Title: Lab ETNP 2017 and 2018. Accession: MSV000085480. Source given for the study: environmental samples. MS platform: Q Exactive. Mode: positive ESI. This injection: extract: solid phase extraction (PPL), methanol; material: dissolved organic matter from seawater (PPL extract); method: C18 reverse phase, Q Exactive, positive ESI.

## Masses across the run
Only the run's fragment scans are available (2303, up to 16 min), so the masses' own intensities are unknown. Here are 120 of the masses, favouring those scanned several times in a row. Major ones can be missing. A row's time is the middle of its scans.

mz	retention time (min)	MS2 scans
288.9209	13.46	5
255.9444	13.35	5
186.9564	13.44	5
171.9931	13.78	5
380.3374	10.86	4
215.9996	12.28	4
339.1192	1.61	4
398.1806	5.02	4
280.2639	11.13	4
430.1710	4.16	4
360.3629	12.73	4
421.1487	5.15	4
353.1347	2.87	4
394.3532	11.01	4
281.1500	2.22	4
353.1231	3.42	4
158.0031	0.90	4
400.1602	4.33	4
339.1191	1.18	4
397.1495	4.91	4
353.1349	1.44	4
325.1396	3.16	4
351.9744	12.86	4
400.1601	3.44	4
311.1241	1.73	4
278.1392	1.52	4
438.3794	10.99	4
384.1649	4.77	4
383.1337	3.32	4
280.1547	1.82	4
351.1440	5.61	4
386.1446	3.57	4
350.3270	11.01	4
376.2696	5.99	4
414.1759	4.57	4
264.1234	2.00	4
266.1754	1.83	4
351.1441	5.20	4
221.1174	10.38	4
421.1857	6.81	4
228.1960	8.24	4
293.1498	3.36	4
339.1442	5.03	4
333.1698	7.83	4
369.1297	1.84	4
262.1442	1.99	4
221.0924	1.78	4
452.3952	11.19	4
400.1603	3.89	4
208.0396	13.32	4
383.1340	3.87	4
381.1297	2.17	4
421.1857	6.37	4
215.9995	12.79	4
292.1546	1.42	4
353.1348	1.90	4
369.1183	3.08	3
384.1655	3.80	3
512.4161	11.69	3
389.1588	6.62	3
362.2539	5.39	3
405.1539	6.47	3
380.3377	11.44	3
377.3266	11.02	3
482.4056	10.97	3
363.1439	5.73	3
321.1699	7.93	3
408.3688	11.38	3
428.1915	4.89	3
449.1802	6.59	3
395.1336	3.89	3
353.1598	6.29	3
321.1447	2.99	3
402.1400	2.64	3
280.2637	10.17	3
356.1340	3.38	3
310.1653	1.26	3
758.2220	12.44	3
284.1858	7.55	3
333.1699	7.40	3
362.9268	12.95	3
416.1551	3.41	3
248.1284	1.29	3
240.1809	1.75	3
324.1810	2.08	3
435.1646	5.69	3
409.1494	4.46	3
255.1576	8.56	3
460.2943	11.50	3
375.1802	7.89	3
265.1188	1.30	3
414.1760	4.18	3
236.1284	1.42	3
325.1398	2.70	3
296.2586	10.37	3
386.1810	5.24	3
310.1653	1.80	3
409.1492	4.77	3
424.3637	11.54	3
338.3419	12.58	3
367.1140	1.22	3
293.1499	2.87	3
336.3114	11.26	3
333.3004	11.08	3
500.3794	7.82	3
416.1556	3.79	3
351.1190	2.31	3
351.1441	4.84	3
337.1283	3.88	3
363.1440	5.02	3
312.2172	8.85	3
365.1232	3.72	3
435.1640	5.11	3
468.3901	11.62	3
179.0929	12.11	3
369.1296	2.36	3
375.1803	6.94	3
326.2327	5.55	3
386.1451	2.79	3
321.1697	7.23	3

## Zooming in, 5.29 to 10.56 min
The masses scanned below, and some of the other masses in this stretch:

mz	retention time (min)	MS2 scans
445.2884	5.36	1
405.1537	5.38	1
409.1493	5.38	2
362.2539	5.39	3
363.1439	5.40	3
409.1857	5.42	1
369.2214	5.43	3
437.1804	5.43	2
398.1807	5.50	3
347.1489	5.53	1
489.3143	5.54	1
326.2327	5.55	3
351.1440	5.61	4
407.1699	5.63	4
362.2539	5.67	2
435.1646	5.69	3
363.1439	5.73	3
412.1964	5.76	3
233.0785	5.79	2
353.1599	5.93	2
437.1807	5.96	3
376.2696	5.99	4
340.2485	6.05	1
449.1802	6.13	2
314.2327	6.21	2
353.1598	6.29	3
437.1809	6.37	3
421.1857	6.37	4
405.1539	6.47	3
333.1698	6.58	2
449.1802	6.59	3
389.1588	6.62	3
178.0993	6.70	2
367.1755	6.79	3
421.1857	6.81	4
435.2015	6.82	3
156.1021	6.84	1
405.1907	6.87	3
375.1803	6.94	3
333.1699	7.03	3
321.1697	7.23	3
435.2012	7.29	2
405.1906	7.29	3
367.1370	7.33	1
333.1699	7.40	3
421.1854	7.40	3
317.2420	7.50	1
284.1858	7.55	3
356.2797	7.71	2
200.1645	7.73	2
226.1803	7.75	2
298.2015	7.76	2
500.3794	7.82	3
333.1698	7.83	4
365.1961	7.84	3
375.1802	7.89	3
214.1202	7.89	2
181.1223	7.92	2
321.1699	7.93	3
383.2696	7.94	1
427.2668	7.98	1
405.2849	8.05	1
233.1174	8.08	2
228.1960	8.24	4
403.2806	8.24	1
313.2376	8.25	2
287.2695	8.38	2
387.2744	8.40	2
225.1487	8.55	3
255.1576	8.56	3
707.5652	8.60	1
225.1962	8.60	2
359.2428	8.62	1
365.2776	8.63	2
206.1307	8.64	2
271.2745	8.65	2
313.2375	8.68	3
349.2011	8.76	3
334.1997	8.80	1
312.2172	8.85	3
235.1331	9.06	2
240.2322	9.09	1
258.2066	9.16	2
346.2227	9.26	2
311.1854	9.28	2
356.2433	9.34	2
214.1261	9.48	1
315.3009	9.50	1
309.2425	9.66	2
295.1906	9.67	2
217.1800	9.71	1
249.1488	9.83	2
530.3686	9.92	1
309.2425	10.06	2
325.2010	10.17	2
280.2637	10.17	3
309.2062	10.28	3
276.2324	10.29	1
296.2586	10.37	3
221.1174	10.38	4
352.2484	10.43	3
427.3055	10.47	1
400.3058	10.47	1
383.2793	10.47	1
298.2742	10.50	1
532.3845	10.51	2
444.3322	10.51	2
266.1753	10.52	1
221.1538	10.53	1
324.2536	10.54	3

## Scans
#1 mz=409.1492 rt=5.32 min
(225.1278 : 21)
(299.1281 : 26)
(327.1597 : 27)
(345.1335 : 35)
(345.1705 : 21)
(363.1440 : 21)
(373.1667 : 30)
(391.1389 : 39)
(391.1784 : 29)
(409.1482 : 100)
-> [M+H]+ of C20H24O9; a weak lead is Eurycomanone, C=C1C(O)C2(O)OCC34C(CC5C(C)=CC(=O)C(O)C5(C)C23)OC(=O)C(O)C14O or something close to it. Estimated probability 0.57.
Structure candidates for C20H24O9 [M+H]+, most likely first:
Eurycomanone, C=C1C(O)C2(O)OCC34C(CC5C(C)=CC(=O)C(O)C5(C)C23)OC(=O)C(O)C14O 16%
CC1C(=O)OC2C(O)C34C5CC(C(C)(C)C)C36CC(=O)OC6OC4(C(=O)O5)C12O 7%
CC1=CC(=O)C(O)C2(C)C1CC1OC(=O)C(O)C3(O)C(C)C4(O)C(=O)OCC13C42 4%
something else 73%
Annotated peaks:
225.1278: C16H17O+
299.1281: C18H19O4+
345.1335: C19H21O6+ (CH2O2 + H2O lost)
363.1440: C19H23O7+ (CH2O2 lost)
391.1389: C20H23O8+ (H2O lost)
409.1482: precursor

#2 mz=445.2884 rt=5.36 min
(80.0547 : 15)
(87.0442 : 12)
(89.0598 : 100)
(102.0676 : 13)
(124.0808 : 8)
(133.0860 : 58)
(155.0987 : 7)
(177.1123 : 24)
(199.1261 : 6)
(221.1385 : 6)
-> Small ions: 133.0860 C6H13O3+, 89.0598 C4H9O2+, 87.0442 C4H7O2+. Possible markers: 133.0860 (polyethylene glycol unit), 89.0598 (polyethylene glycol unit).

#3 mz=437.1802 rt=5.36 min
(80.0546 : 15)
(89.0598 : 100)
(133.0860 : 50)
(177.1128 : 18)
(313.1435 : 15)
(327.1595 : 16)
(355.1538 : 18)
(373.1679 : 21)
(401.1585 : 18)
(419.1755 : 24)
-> Ion formula probably C22H29O9+. Estimated probability 0.64.
Annotated peaks:
89.0598: C4H9O2+
133.0860: C6H13O3+
177.1128: C8H17O4+
313.1435: C19H21O4+
327.1595: C20H23O4+
355.1538: C21H23O5+

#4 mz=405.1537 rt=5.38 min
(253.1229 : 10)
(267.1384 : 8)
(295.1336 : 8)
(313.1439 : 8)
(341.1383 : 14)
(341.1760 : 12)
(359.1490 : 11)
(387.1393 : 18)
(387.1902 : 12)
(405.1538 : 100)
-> Reads as calcium adduct ion (CaC15H29N2O8+). Estimated probability 0.69.

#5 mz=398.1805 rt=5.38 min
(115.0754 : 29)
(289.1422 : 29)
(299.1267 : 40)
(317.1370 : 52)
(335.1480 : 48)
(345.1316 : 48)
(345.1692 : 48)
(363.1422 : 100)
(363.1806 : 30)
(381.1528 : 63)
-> Composition C19H28NO8+; not identified further. This scan alone may not settle the call.

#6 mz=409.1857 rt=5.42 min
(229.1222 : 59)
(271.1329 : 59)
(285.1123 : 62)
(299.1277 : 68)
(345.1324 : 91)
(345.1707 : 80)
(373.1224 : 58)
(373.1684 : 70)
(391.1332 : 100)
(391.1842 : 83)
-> Ion C21H29O8+, likely [M+H]+ of C21H28O8; structure open. Estimated probability 0.91.
Annotated peaks:
229.1222: C15H17O2+
271.1329: C17H19O3+
299.1277: C18H19O4+
345.1707: C20H25O5+ (CH2O2 + H2O lost)

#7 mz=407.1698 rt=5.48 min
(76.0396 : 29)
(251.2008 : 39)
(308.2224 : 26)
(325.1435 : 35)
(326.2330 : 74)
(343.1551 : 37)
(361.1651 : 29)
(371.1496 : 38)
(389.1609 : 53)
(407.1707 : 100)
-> Ion formula probably C21H27O8+. Estimated probability 0.65.
Annotated peaks:
325.1435: C20H21O4+
343.1551: C20H23O5+ (CH2O2 + H2O lost)
361.1651: C20H25O6+ (CH2O2 lost)
371.1496: C21H23O6+ (2 H2O lost)
389.1609: C21H25O7+ (H2O lost)
407.1707: precursor

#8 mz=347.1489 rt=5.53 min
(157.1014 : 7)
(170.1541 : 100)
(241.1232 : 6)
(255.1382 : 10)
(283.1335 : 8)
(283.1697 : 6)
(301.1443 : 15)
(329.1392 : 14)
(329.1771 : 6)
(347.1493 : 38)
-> Ion C19H23O6+, likely [M+H]+ of C19H22O6; structure open.

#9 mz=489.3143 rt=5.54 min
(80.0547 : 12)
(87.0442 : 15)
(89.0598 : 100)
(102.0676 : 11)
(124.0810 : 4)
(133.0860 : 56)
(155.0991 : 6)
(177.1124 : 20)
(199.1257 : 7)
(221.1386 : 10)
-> Small ions: 133.0860 C6H13O3+, 89.0598 C4H9O2+, 87.0442 C4H7O2+. Possible markers: 133.0860 (polyethylene glycol unit), 89.0598 (polyethylene glycol unit).

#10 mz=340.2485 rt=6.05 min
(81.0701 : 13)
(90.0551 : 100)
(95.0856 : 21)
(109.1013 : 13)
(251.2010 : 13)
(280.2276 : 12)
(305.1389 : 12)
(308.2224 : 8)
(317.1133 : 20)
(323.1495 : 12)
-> Composition C19H34NO4+; not identified further. Estimated probability 1.00.
Annotated peaks:
81.0701: C6H9+
90.0551: C3H8NO2+
95.0856: C7H11+
109.1013: C8H13+
251.2010: C16H27O2+ (C3H7NO2 lost)
280.2276: C17H30NO2+ (C2H4O2 lost)
308.2224: C18H30NO3+ (CH4O lost)

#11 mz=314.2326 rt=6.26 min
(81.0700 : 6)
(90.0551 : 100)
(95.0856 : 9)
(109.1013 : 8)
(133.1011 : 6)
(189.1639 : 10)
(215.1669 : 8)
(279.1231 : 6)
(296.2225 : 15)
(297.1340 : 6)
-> Composition C17H32NO4+; not identified further. Estimated probability 1.00. Likely class: Carboxylic acids and derivatives.
Annotated peaks:
81.0700: C6H9+
90.0551: C3H8NO2+
95.0856: C7H11+
109.1013: C8H13+
133.1011: C10H13+
189.1639: C14H21+
296.2225: C17H30NO3+ (H2O lost)

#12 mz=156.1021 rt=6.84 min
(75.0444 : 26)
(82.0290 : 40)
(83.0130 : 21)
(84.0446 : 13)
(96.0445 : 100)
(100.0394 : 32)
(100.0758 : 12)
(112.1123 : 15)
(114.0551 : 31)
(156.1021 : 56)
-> Ion C8H14NO2+, likely [M+H]+ of C8H13NO2; structure open. Estimated probability 0.89.
Annotated peaks:
75.0444: C3H7O2+ (C5H7N lost)
82.0290: C4H4NO+ (C4H10O lost)
83.0130: C4H3O2+ (C4H11N lost)
84.0446: C4H6NO+ (C4H8O lost)
96.0445: C5H6NO+ (C3H8O lost)
100.0394: C4H6NO2+ (C4H8 lost)
100.0758: C5H10NO+ (C3H4O lost)
112.1123: C7H14N+ (CO2 lost)
114.0551: C5H8NO2+ (C3H6 lost)
156.1021: precursor

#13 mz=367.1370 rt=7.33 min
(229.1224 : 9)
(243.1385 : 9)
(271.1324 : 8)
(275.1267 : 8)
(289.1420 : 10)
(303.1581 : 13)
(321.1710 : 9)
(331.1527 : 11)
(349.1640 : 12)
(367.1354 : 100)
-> Ion formula probably C16H24NaO8+. This ion alone may not settle the call. Estimated probability 0.77.
Annotated peaks:
229.1224: C15H17O2+
275.1267: C14H20NaO4+ (C2H4O4 lost)
289.1420: C15H22NaO4+ (CH2O4 lost)
367.1354: precursor

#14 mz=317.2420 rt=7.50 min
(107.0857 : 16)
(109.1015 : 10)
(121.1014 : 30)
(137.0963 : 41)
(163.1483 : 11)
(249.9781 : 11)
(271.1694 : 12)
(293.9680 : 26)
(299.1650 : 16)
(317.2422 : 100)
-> Small ions: 109.1015 C8H13+, 107.0857 C8H11+.

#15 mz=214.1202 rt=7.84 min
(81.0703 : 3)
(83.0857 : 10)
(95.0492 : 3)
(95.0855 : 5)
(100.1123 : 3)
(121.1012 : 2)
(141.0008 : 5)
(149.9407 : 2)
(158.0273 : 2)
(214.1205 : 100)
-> Likely DEET, CCN(CC)C(=O)c1cccc(C)c1 (C12H17NO, [M+Na]+). Estimated probability 0.83. Likely class: Benzene and substituted derivatives. This ion alone may not settle the call.
Annotated peaks:
81.0703: C6H9+
83.0857: C6H11+
95.0492: C6H7O+
95.0855: C7H11+
100.1123: C6H14N+
121.1012: C9H13+ (C3H4NNaO lost)
214.1205: precursor

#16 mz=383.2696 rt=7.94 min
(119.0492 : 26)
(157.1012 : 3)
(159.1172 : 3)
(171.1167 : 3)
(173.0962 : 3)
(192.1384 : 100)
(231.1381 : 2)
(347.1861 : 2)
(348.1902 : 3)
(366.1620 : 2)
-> Elutes with scan 15, and the two masses fit one molecule, C12H17NO, as [M+Na]+ there and [2M+H]+ here. The ion is then C24H35N2O2+.
Annotated peaks:
119.0492: C8H7O+
192.1384: C12H18NO+

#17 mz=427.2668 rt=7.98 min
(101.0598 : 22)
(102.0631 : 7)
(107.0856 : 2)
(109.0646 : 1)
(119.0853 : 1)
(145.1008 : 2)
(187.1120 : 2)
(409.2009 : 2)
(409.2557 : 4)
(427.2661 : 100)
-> Ion C21H40NaO7+, likely [M+Na]+ of C21H40O7; structure open. Estimated probability 0.91. Likely class: Fatty Acyls. This ion alone may not settle the call.
Annotated peaks:
101.0598: C5H9O2+
107.0856: C8H11+
109.0646: C7H9O+
119.0853: C9H11+
145.1008: C11H13+
187.1120: C13H15O+
409.2557: C21H38NaO6+ (H2O lost)
427.2661: precursor

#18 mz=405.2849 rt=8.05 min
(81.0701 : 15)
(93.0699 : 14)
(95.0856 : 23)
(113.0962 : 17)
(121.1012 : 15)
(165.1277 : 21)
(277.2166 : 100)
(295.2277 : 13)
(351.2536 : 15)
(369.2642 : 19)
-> Appears at about the same time as scan 17, and the two masses fit one molecule, C21H40O7, as [M+Na]+ there and [M+H]+ here. Tentatively the lipid MG 18:1;O3 (C21H40O7, [M+H]+). Estimated probability 0.53.
Annotated peaks:
81.0701: C6H9+
93.0699: C7H9+
95.0856: C7H11+
113.0962: C7H13O+
121.1012: C9H13+
165.1277: C11H17O+
277.2166: C18H29O2+
295.2277: C18H31O3+
351.2536: C21H35O4+ (3 H2O lost)
369.2642: C21H37O5+ (2 H2O lost)

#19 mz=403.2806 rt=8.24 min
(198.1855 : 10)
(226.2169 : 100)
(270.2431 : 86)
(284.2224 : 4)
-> Ion C20H39N2O6+, likely [M+H]+ of C20H38N2O6; structure open. Estimated probability 0.87.
Structure candidates for C20H38N2O6 [M+H]+, most likely first:
CCCCCCCCCCCC(=O)N(CCO)CCN(CC(=O)O)CC(=O)O 28%
CCCCCCCCCCCC(=O)NCCN(CCOCC(=O)O)CC(=O)O 8%
something else 64%
Annotated peaks:
198.1855: C12H24NO+
226.2169: C14H28NO+
270.2431: C16H32NO2+

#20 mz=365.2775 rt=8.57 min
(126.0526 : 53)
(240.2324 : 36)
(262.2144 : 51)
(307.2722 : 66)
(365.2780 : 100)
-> Lauramidopropyl betaine, CCCCCCCCCCCC(=O)NCCC[N+](C)(C)CC(=O)[O-] or a close isomer (C19H38N2O3, [M+Na]+). Estimated probability 0.94. Likely class: Carboxylic acids and derivatives.
Annotated peaks:
126.0526: C4H9NNaO2+
240.2324: C15H30NO+
262.2144: C15H29NNaO+
307.2722: C17H36N2NaO+ (C2H2O2 lost)
365.2780: precursor

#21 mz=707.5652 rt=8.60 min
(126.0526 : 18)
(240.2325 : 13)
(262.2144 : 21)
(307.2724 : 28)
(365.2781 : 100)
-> Comes out with scan 20, and the two masses fit one molecule, C19H38N2O3, as [M+Na]+ there and [2M+Na]+ here. That would make the ion C38H76N4NaO6+.
Annotated peaks:
126.0526: C4H9NNaO2+
240.2325: C15H30NO+
262.2144: C15H29NNaO+
307.2724: C17H36N2NaO+
365.2781: C19H38N2NaO3+

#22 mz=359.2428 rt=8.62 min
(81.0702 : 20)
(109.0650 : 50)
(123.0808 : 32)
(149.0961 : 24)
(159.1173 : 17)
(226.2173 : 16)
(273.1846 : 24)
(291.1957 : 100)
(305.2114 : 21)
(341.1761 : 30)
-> Ion C19H35O6+, likely [M+H]+ of C19H34O6; structure open. Estimated probability 0.93.
Annotated peaks:
81.0702: C6H9+
109.0650: C7H9O+
123.0808: C8H11O+
149.0961: C10H13O+
159.1173: C12H15+
273.1846: C18H25O2+
291.1957: C18H27O3+
305.2114: C19H29O3+ (3 H2O lost)

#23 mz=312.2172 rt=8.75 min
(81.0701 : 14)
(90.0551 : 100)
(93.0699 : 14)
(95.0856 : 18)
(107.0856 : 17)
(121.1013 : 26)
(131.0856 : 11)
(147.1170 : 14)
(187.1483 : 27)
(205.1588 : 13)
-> Composition C17H30NO4+; not identified further. Estimated probability 1.00.
Annotated peaks:
81.0701: C6H9+
90.0551: C3H8NO2+
93.0699: C7H9+
95.0856: C7H11+
107.0856: C8H11+
121.1013: C9H13+
131.0856: C10H11+
147.1170: C11H15+
187.1483: C14H19+
205.1588: C14H21O+

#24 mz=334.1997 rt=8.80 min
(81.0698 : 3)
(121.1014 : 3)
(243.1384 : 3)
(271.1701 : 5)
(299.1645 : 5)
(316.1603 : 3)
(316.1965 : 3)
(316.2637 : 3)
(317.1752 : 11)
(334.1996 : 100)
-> Composition C17H29NNaO4+; not identified further. This ion alone may not settle the call. Estimated probability 0.92.
Annotated peaks:
81.0698: C6H9+
121.1014: C9H13+
243.1384: C16H19O2+
334.1996: precursor

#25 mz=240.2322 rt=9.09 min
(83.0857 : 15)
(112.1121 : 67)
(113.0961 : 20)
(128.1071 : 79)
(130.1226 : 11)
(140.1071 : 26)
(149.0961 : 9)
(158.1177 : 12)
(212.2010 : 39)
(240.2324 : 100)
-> Ion formula probably C15H30NO+. Estimated probability 0.87.
Annotated peaks:
83.0857: C6H11+
112.1121: C7H14N+
113.0961: C7H13O+
128.1071: C7H14NO+
130.1226: C7H16NO+
140.1071: C8H14NO+
212.2010: C13H26NO+ (C2H4 lost)
240.2324: precursor

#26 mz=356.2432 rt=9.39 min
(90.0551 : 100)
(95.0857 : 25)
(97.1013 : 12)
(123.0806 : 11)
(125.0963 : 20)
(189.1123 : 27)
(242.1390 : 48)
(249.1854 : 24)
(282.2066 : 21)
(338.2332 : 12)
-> Ion C19H34NO5+, likely [M+H]+ of C19H33NO5; structure open. Estimated probability 0.91. Likely class: Carboxylic acids and derivatives.
Annotated peaks:
90.0551: C3H8NO2+
95.0857: C7H11+
97.1013: C7H13+
123.0806: C8H11O+
125.0963: C8H13O+
189.1123: C9H17O4+
242.1390: C12H20NO4+
249.1854: C16H25O2+
282.2066: C16H28NO3+ (C3H6O2 lost)
338.2332: C19H32NO4+ (H2O lost)

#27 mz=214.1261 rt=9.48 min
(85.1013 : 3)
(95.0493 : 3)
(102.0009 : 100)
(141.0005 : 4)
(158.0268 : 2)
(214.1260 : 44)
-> C11H19NOS, seen as [M+H]+; assigned to Octhilinone, CCCCCCCCn1sccc1=O. Estimated probability 0.94.
Structure candidates for C11H19NOS [M+H]+, most likely first:
Octhilinone, CCCCCCCCn1sccc1=O 94%
something else 6%
Annotated peaks:
102.0009: C3H4NOS+
214.1260: precursor

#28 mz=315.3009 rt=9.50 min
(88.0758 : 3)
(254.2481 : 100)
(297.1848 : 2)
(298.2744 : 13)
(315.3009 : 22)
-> Ion C18H39N2O2+, likely [M+H]+ of C18H38N2O2; structure open. Estimated probability 0.99.
Structure candidates for C18H38N2O2 [M+H]+, most likely first:
N-[2-(2-hydroxyethylamino)ethyl]tetradecanamide, CCCCCCCCCCCCCC(=O)NCCNCCO 18%
something else 82%
Annotated peaks:
254.2481: C16H32NO+ (C2H7NO lost)
298.2744: C18H36NO2+ (NH3 lost)
315.3009: precursor

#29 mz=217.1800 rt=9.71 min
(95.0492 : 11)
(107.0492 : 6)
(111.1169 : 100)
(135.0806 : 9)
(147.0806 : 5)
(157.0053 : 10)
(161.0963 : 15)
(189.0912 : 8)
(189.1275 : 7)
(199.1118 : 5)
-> Ion C12H25O3+, likely [M+H]+ of C12H24O3; structure open. Estimated probability 0.96.
Annotated peaks:
95.0492: C6H7O+
111.1169: C8H15+

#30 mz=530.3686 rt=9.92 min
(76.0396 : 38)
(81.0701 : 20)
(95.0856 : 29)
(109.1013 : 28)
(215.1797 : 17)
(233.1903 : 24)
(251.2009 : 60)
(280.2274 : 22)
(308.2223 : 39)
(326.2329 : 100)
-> Ion C28H52NO8+, likely [M+H]+ of C28H51NO8; structure open. Estimated probability 0.97. Likely class: Carboxylic acids and derivatives.
Annotated peaks:
76.0396: C2H6NO2+
81.0701: C6H9+
95.0856: C7H11+
109.1013: C8H13+
215.1797: C16H23+
233.1903: C16H25O+
251.2009: C16H27O2+
280.2274: C17H30NO2+
308.2223: C18H30NO3+
326.2329: C18H32NO4+

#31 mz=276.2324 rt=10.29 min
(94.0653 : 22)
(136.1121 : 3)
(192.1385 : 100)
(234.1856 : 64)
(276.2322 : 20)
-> Ion C18H30NO+, likely [M+H]+ of C18H29NO; structure open. Estimated probability 0.99.
Structure candidates for C18H29NO [M+H]+, most likely first:
N-[2,6-di(propan-2-yl)phenyl]hexanamide, CCCCCC(=O)Nc1c(C(C)C)cccc1C(C)C 43%
N-(4-propan-2-ylphenyl)nonanamide, CCCCCCCCC(=O)Nc1ccc(C(C)C)cc1 7%
something else 50%
Annotated peaks:
94.0653: C6H8N+
192.1385: C12H18NO+ (C6H12 lost)
234.1856: C15H24NO+ (C3H6 lost)
276.2322: precursor

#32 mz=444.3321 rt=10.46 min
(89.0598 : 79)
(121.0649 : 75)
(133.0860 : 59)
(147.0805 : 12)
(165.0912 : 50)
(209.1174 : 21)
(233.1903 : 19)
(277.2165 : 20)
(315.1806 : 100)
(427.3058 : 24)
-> Likely CC(C)(C)CC(C)(C)c1ccc(OCCOCCOCCOCCOCCO)cc1 (C24H42O6, [M+NH4]+). Estimated probability 0.77. Likely class: Benzene and substituted derivatives.
Structure candidates for C24H42O6 [M+NH4]+, most likely first:
CC(C)(C)CC(C)(C)c1ccc(OCCOCCOCCOCCOCCO)cc1 77%
something else 23%
Annotated peaks:
121.0649: C8H9O+
147.0805: C10H11O+
165.0912: C10H13O2+
209.1174: C12H17O3+
233.1903: C16H25O+ from *CCOc1ccc(C(C)(C)CC(C)(C)C)cc1
315.1806: C16H27O6+ from *c1ccc(OCCOCCOCCOCCOCCO)cc1
427.3058: C24H43O6+ (NH3 lost)

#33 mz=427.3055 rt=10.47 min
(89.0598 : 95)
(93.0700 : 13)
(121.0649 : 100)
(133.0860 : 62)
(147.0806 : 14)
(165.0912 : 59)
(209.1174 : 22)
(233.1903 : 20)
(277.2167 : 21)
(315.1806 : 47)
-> Comes out with scan 32, and the two masses fit one molecule, C24H42O6, as [M+NH4]+ there and [M+H]+ here. The ion is then C24H43O6+.
Annotated peaks:
93.0700: C7H9+
121.0649: C8H9O+
147.0806: C10H11O+
165.0912: C10H13O2+
209.1174: C12H17O3+
233.1903: C16H25O+
277.2167: C18H29O2+
315.1806: C16H27O6+

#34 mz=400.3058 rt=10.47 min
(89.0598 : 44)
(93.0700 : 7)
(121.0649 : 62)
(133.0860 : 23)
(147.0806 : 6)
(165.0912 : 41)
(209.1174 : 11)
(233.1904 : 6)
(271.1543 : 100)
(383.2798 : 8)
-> Likely Triton X-45(n=4), CC(C)(C)CC(C)(C)c1ccc(OCCOCCOCCOCCO)cc1 (C22H38O5, [M+NH4]+). Estimated probability 0.79. Likely class: Benzene and substituted derivatives.
Structure candidates for C22H38O5 [M+NH4]+, most likely first:
Triton X-45(n=4), CC(C)(C)CC(C)(C)c1ccc(OCCOCCOCCOCCO)cc1 79%
something else 21%
Annotated peaks:
93.0700: C7H9+
121.0649: C8H9O+
147.0806: C10H11O+
165.0912: C10H13O2+
209.1174: C12H17O3+
271.1543: C14H23O5+ from *c1ccc(OCCOCCOCCOCCO)cc1
383.2798: C22H39O5+ (NH3 lost)

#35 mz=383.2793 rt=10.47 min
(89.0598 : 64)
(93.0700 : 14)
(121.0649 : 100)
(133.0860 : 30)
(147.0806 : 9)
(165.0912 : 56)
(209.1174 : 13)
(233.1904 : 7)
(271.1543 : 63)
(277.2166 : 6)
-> Appears at about the same time as scan 34, and the two masses fit one molecule, C22H38O5, as [M+NH4]+ there and [M+H]+ here. So this ion is probably C22H39O5+.
Annotated peaks:
93.0700: C7H9+
121.0649: C8H9O+
147.0806: C10H11O+
165.0912: C10H13O2+
209.1174: C12H17O3+
233.1904: C16H25O+
271.1543: C14H23O5+
277.2166: C18H29O2+

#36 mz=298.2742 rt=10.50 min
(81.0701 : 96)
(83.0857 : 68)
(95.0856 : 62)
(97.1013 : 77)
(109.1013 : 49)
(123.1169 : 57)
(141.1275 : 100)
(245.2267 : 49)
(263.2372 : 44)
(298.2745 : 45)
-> Composition C18H36NO2+; not identified further. Estimated probability 1.00. Likely class: Fatty Acyls.
Annotated peaks:
81.0701: C6H9+
83.0857: C6H11+
95.0856: C7H11+
97.1013: C7H13+
109.1013: C8H13+
123.1169: C9H15+
141.1275: C9H17O+
245.2267: C18H29+ (2 H2O + NH3 lost)
263.2372: C18H31O+ (H2O + NH3 lost)
298.2745: precursor

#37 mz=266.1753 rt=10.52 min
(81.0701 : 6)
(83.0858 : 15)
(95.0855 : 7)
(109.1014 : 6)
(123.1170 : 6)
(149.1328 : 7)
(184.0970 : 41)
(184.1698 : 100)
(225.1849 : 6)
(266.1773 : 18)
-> Composition C15H24NO3+; not identified further. Estimated probability 1.00.
Annotated peaks:
81.0701: C6H9+
83.0858: C6H11+
95.0855: C7H11+
109.1014: C8H13+
123.1170: C9H15+
149.1328: C11H17+
184.0970: C9H14NO3+ (C6H10 lost)
184.1698: C11H22NO+ (C4H2O2 lost)
266.1773: precursor

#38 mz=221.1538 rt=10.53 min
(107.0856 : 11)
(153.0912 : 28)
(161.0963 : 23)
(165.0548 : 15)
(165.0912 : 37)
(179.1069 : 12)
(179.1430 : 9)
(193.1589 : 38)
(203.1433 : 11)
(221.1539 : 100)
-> Ion C14H21O2+, likely [M+H]+ of C14H20O2; structure open. Estimated probability 0.93.
Annotated peaks:
107.0856: C8H11+
153.0912: C9H13O2+ (C5H8 lost)
161.0963: C11H13O+ (C3H8O lost)
165.0912: C10H13O2+ (C4H8 lost)
179.1069: C11H15O2+ (C3H6 lost)
179.1430: C12H19O+ (C2H2O lost)
193.1589: C13H21O+ (CO lost)
203.1433: C14H19O+ (H2O lost)
221.1539: precursor

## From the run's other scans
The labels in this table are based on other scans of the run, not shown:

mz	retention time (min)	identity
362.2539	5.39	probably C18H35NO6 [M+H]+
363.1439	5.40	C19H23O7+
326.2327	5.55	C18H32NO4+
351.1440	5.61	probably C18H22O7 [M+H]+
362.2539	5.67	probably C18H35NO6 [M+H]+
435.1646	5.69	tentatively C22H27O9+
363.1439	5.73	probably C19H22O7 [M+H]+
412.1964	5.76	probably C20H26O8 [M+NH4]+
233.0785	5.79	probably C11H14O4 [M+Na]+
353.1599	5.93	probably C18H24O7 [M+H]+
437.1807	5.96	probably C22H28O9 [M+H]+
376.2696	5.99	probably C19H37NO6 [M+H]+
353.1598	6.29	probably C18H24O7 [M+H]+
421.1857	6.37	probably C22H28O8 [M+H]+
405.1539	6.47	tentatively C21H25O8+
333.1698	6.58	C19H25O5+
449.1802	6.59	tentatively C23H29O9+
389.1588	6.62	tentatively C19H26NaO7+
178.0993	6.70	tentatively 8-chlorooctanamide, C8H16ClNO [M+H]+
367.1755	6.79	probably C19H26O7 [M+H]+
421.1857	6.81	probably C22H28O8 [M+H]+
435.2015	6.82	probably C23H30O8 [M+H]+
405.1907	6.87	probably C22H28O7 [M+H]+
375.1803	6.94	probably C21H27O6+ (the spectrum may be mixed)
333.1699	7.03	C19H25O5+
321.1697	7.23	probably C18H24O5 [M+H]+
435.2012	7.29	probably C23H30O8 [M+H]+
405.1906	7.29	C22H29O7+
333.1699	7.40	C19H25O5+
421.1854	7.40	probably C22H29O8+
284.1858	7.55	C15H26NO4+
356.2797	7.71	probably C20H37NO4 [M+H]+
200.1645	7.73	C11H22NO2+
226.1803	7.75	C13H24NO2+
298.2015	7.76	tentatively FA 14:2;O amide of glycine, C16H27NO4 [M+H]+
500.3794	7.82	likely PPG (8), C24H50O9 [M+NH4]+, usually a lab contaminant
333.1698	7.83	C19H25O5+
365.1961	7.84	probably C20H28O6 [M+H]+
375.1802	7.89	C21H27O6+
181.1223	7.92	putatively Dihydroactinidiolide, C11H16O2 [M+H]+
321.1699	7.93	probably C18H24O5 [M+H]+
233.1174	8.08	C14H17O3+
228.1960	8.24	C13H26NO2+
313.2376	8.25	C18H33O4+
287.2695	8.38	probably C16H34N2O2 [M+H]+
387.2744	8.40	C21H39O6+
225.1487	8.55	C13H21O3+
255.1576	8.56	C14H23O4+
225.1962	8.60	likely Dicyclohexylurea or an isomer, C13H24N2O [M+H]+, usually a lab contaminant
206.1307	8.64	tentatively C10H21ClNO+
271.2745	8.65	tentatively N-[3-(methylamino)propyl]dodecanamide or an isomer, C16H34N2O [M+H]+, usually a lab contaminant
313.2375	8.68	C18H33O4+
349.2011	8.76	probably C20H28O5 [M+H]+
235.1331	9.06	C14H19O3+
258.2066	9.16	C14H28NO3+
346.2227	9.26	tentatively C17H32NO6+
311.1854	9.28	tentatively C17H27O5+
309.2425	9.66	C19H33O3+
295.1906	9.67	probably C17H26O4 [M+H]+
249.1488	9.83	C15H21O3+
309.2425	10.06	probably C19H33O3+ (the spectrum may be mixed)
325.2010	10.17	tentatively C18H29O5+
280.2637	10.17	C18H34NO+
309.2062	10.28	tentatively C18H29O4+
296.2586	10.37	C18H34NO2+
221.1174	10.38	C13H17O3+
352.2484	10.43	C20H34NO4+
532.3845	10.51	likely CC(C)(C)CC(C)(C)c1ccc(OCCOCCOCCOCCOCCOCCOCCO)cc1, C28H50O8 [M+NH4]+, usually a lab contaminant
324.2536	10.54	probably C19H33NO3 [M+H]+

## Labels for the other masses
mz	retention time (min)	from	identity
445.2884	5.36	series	probably a PEG-type polymer or detergent, in a series 44.026 Da apart in neutral mass
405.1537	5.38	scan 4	probably a calcium adduct ion
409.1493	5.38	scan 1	tentatively Eurycomanone or an isomer, C20H24O9 [M+H]+
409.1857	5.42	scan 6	probably C21H28O8 [M+H]+
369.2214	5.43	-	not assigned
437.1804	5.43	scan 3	tentatively C22H29O9+
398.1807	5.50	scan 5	probably C19H28NO8+
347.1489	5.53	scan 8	probably C19H22O6 [M+H]+
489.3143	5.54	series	probably a PEG-type polymer or detergent, in a series 44.026 Da apart in neutral mass
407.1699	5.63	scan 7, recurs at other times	tentatively C21H27O8+ (perhaps background, or a peak's tail)
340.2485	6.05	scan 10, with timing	probably [M+H-2H2O]+ of the molecule that gives 376.2696 (C19H37NO6)
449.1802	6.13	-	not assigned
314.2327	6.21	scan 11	C17H32NO4+
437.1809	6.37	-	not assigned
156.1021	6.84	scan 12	probably C8H13NO2 [M+H]+
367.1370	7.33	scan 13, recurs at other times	tentatively C16H24NaO8+ (perhaps background, or a peak's tail)
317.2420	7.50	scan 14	not assigned
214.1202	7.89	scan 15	likely DEET, C12H17NO [M+Na]+
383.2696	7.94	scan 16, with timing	probably [2M+H]+ of the molecule that gives 214.1202 (likely DEET)
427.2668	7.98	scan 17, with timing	probably [M+Na]+ of the molecule that gives 405.2849 (tentatively MG 18:1;O3)
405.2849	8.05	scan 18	tentatively MG 18:1;O3, C21H40O7 [M+H]+
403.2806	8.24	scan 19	probably C20H38N2O6 [M+H]+
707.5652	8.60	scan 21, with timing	probably [2M+Na]+ of the molecule that gives 365.2776 (Lauramidopropyl betaine or an isomer), usually a lab contaminant
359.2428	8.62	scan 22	probably C19H34O6 [M+H]+
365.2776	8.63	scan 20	Lauramidopropyl betaine or an isomer, C19H38N2O3 [M+Na]+, usually a lab contaminant
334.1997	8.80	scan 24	probably C17H29NNaO4+
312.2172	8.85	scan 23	C17H30NO4+
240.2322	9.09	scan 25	tentatively C15H30NO+
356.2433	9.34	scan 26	probably C19H33NO5 [M+H]+
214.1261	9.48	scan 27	Octhilinone, C11H19NOS [M+H]+, usually a lab contaminant
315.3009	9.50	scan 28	probably C18H38N2O2 [M+H]+
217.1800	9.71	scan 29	probably C12H24O3 [M+H]+
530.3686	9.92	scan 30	probably C28H51NO8 [M+H]+
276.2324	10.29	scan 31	probably C18H29NO [M+H]+
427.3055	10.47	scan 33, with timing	probably [M+H]+ of the molecule that gives 444.3322 (likely CC(C)(C)CC(C)(C)c1ccc(OCCOCCOCCOCCOCCO)cc1), usually a lab contaminant
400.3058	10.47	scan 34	likely Triton X-45(n=4), C22H38O5 [M+NH4]+, usually a lab contaminant
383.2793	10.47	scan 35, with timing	probably [M+H]+ of the molecule that gives 400.3058 (likely Triton X-45(n=4)), usually a lab contaminant
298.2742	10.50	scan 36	C18H36NO2+
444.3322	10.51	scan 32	likely CC(C)(C)CC(C)(C)c1ccc(OCCOCCOCCOCCOCCO)cc1, C24H42O6 [M+NH4]+, usually a lab contaminant
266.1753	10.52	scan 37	C15H24NO3+
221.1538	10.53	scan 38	probably C14H20O2 [M+H]+

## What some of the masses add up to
- At 5.99 min, 2 masses probably come from one molecule, C19H37NO6: 376.2696 [M+H]+ and 340.2485 [M+H-2H2O]+.
- At 7.89 min, 2 masses probably come from one molecule, likely DEET (C12H17NO): 214.1202 [M+Na]+ and 383.2696 [2M+H]+.
- At 8.05 min, 2 masses probably come from one molecule, tentatively MG 18:1;O3 (C21H40O7): 405.2849 [M+H]+ and 427.2668 [M+Na]+.
- At 8.63 min, 2 masses probably come from one molecule, Lauramidopropyl betaine or an isomer (C19H38N2O3), usually a lab contaminant: 365.2776 [M+Na]+ and 707.5652 [2M+Na]+.
- At 10.47 min, 2 masses probably come from one molecule, likely Triton X-45(n=4) (C22H38O5), usually a lab contaminant: 400.3058 [M+NH4]+ and 383.2793 [M+H]+.
- At 10.51 min, 2 masses probably come from one molecule, likely CC(C)(C)CC(C)(C)c1ccc(OCCOCCOCCOCCOCCO)cc1 (C24H42O6), usually a lab contaminant: 444.3322 [M+NH4]+ and 427.3055 [M+H]+.